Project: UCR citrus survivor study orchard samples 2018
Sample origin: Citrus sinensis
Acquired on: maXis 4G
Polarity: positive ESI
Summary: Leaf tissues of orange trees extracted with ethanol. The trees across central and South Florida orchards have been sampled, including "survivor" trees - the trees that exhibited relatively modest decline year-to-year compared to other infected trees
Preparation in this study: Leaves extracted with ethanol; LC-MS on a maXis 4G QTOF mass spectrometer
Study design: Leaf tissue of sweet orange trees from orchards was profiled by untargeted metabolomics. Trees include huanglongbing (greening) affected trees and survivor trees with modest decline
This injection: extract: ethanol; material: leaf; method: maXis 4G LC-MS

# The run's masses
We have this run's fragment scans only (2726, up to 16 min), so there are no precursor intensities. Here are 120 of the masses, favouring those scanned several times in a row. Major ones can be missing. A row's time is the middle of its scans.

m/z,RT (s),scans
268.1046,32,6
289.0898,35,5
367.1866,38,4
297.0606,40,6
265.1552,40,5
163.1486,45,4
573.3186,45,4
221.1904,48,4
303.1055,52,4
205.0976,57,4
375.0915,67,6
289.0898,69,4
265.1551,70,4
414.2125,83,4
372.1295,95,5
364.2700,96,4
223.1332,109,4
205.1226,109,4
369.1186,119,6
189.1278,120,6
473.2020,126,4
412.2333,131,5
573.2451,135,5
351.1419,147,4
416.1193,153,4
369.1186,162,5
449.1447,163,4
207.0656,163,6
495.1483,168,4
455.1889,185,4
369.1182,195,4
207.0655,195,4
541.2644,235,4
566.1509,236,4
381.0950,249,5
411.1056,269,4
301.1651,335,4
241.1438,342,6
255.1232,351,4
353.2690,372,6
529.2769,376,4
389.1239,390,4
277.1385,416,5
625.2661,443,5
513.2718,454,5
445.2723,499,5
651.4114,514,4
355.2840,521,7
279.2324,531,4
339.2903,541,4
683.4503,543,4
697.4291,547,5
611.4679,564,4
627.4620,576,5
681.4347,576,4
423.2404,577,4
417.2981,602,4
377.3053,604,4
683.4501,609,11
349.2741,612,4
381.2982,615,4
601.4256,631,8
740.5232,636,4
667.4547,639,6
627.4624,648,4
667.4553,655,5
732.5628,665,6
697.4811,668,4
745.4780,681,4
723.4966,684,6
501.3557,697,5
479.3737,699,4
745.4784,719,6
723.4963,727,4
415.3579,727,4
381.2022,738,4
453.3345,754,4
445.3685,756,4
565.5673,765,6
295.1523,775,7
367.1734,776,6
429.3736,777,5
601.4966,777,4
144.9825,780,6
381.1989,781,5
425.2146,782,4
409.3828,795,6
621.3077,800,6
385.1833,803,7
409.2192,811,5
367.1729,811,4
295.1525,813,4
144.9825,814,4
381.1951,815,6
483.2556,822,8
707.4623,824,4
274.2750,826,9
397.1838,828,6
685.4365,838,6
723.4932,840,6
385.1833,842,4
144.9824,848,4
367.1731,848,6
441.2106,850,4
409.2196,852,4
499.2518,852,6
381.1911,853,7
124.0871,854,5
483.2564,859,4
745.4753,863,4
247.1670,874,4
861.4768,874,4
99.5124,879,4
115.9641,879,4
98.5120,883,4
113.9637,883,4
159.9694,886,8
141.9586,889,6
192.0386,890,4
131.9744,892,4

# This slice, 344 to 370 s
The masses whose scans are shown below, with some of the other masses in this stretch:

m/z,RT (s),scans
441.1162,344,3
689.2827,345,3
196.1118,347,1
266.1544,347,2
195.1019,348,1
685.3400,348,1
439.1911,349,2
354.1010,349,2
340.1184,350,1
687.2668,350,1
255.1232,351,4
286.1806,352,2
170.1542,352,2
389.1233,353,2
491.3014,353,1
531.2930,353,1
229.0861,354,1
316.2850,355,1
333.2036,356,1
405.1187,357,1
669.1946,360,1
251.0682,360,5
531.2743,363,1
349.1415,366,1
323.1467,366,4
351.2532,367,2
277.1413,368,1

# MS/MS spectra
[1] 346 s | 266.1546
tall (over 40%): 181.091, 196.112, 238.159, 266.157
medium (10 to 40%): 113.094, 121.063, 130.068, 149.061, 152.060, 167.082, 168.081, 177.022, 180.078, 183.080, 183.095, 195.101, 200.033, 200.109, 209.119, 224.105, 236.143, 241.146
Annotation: Mass differences fit CO to 238.159, CH2O to 236.143.

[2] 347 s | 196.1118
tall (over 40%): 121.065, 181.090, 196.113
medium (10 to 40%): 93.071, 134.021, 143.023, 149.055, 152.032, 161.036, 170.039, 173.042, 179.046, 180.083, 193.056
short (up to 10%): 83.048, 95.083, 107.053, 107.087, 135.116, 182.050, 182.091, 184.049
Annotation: Ion formula probably C14H14N+. A better scan would help confirm this. Much of the strong signal is not assigned to this ion.

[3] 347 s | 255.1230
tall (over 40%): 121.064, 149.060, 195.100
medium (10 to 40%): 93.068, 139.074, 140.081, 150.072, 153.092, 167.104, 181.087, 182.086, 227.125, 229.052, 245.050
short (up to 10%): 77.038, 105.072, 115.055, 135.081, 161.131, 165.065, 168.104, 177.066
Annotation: Ion formula probably C13H19O5+.

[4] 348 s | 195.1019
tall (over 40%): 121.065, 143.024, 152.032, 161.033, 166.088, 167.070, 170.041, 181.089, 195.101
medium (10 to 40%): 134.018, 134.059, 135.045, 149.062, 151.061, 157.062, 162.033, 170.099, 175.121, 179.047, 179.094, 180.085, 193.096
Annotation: Mass differences fit C2H4 to 167.070. Ion formula probably C11H15O3+. Much of the strong signal is not assigned to this ion.

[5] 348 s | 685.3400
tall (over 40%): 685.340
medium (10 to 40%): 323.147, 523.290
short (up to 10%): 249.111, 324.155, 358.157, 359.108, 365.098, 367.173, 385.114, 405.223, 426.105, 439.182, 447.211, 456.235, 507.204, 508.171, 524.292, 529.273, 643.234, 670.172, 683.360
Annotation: Ion formula probably C32H54NaO14+. A better scan would help confirm this.

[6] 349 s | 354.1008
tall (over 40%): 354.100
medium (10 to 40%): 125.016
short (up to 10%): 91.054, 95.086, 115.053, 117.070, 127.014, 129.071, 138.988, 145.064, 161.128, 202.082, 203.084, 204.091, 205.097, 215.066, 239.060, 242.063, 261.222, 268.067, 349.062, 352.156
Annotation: [M+H]+ of C19H16ClN3O2; best candidate, uncertain: O=C1OC(c2ccc(Cl)cc2)CC1(Cn1cncn1)c1ccccc1.

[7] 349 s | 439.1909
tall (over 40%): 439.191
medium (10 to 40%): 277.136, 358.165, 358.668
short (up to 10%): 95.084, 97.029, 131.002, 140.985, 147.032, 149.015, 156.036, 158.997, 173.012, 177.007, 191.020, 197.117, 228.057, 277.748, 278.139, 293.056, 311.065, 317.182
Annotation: By mass alone: 97.029 C5H5O2+.

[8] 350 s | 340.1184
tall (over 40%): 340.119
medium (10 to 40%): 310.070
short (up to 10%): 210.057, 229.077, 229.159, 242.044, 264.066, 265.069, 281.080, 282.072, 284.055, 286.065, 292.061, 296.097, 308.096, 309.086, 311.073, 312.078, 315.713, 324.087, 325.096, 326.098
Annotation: Mass differences fit C4H8 to 284.055. Ion formula probably C19H18NO5+. A better scan would help confirm this.

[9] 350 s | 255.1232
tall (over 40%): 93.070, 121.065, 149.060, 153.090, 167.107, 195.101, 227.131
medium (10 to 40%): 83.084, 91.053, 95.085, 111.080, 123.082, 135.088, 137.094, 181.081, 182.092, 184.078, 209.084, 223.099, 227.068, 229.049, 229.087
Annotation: Ion formula C13H19O5+; adduct and structure open.
Possible structures for C13H18O5 [M+H]+ (probability): CCOC(=O)C12CCC=C1OC(C(=O)OC)C2C: 0.04; CCc1oc(CCC(=O)OC)c(C(=O)OC)c1C: 0.04; C=C(CC1(C(=O)OCC)CCCC1=O)OC(C)=O: 0.03; something else: 0.89

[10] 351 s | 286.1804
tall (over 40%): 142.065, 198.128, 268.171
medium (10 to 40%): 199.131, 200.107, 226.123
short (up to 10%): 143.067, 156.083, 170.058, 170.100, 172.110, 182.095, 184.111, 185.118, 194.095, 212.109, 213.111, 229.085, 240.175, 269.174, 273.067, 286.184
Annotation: Ion C18H24NO2+, likely [M+H]+ of C18H23NO2; structure open. Likely class: Indoles and derivatives.

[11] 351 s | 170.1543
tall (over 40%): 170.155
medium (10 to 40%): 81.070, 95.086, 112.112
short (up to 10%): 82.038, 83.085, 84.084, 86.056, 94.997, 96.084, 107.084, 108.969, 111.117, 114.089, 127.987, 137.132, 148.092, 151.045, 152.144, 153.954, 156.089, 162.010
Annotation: Mass differences fit H2O to 152.144. Ion C10H20NO+, likely [M+H]+ of C10H19NO; structure open.
Possible structures for C10H19NO [M+H]+ (probability): 2-azaspiro[5.5]undecan-7-ol, OC1CCCCC12CCCNC2: 0.17; something else: 0.83

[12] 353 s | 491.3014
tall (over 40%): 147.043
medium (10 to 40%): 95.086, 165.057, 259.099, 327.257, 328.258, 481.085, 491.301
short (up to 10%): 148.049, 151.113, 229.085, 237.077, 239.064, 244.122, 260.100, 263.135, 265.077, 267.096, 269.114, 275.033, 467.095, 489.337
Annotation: Ion formula probably C28H43O7+. A better scan would help confirm this.

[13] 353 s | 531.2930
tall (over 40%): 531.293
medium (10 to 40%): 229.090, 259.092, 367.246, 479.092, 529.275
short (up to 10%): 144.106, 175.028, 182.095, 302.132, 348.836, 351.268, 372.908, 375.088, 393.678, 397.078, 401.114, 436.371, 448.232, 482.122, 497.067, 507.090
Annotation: Unknown.

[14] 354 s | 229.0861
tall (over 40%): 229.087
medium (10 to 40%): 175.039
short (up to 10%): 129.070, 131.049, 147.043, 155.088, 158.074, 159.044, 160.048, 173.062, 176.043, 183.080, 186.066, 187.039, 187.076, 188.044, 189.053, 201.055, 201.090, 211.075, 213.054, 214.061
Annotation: Ion C14H13O3+, likely [M+H]+ of C14H12O3; structure open.
Possible structures for C14H12O3 [M+H]+ (probability): Seselin, CC1(C)C=Cc2c(ccc3ccc(=O)oc23)O1: 0.19; Xanthyletin, CC1(C)C=Cc2cc3ccc(=O)oc3cc2O1: 0.11; something else: 0.70

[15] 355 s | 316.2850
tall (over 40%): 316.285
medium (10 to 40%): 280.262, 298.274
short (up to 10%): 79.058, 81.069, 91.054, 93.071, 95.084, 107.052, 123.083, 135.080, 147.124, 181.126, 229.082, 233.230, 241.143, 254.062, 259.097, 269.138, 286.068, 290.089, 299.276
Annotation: Mass differences fit H2O to 298.274. Peaks explained: 298.274 C18H36NO2+, 135.080 C9H11O+, 91.054 C7H7+. Ion C18H38NO3+, likely [M+H]+ of C18H37NO3; structure open.

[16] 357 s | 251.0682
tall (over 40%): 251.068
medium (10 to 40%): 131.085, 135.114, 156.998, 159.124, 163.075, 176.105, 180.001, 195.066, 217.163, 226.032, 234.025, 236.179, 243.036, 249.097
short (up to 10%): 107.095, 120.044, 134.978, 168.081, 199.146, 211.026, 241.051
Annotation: Ion formula C14H12NaO3+; adduct and structure open. Another ion of the same compound would help confirm this.

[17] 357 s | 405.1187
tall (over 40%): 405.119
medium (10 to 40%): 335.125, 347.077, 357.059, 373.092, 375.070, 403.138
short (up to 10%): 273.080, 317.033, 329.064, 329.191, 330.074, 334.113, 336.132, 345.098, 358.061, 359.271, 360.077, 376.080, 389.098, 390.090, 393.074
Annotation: Mass differences fit CH4O to 373.092, C2H4O2 to 345.098. Fragments: 375.070 C18H15O9+, 373.092 C19H17O8+, 347.077 C17H15O8+. Ion C20H21O9+, likely [M+H]+ of C20H20O9; structure open. Likely class: Flavonoids.
Possible structures for C20H20O9 [M+H]+ (probability): Apulein, COc1cc(O)c(-c2oc3cc(OC)c(OC)c(OC)c3c(=O)c2OC)cc1O: 0.04; 5,4'-Dihydroxy-3,6,7,8,3'-pentamethoxyflavone, COc1cc(-c2oc3c(OC)c(OC)c(OC)c(O)c3c(=O)c2OC)ccc1O: 0.04; COc1cc(-c2oc3c(OC)c(OC)c(OC)c(OC)c3c(=O)c2O)ccc1O: 0.04; 6,2'-Dihydroxy-3,5,7,4',5'-pentamethoxyflavone, COc1cc(O)c(-c2oc3cc(OC)c(O)c(OC)c3c(=O)c2OC)cc1OC: 0.03; something else: 0.85

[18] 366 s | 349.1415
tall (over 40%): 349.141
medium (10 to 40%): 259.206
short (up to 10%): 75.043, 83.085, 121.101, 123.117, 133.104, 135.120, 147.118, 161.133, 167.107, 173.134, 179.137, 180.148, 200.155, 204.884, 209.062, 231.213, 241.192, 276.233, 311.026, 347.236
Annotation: Ion formula C20H22NaO4+; adduct and structure open. Another ion of the same compound would help confirm this.

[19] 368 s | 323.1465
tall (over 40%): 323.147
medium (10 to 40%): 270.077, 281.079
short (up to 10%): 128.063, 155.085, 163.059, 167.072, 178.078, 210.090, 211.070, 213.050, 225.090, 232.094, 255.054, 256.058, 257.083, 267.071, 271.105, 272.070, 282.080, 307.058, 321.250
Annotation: By mass alone: 155.085 C12H11+.

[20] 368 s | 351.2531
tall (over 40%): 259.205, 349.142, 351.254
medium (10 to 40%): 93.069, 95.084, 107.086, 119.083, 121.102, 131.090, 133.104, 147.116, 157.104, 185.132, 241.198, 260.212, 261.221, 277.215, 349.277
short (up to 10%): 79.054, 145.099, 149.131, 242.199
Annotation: Ion formula C21H35O4+; adduct and structure open. A better scan would help confirm this.

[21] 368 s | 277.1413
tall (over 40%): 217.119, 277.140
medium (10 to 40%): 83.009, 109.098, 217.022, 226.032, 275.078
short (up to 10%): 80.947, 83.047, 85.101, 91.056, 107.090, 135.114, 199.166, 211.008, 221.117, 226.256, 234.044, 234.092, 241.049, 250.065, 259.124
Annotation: Ion formula probably C14H22NaO4+.

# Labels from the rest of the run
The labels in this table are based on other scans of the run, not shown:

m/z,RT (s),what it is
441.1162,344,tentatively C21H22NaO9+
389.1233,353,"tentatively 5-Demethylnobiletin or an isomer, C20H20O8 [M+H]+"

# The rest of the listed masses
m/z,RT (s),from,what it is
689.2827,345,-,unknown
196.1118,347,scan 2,tentatively C14H14N+ (the spectrum may be mixed)
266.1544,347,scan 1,unknown
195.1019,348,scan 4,tentatively C11H15O3+ (the spectrum may be mixed)
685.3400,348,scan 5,tentatively C32H54NaO14+
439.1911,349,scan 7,unknown
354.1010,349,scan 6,"tentatively O=C1OC(c2ccc(Cl)cc2)CC1(Cn1cncn1)c1ccccc1, C19H16ClN3O2 [M+H]+"
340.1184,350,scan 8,tentatively C19H18NO5+
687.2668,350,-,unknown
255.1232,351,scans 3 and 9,tentatively C13H19O5+
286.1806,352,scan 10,probably C18H23NO2 [M+H]+
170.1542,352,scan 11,probably C10H19NO [M+H]+
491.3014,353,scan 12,tentatively C28H43O7+
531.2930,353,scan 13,unknown
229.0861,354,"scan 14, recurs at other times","probably C14H12O3 [M+H]+ (perhaps background, or a peak's tail)"
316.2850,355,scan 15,probably C18H37NO3 [M+H]+
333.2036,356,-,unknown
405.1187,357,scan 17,probably C20H20O9 [M+H]+
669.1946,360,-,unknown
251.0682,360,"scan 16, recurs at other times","probably C14H12NaO3+ (perhaps background, or a peak's tail)"
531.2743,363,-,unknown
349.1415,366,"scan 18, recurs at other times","probably C20H22NaO4+ (perhaps background, or a peak's tail)"
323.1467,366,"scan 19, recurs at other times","unknown (perhaps background, or a peak's tail)"
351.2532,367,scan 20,probably C21H35O4+
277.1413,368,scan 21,tentatively C14H22NaO4+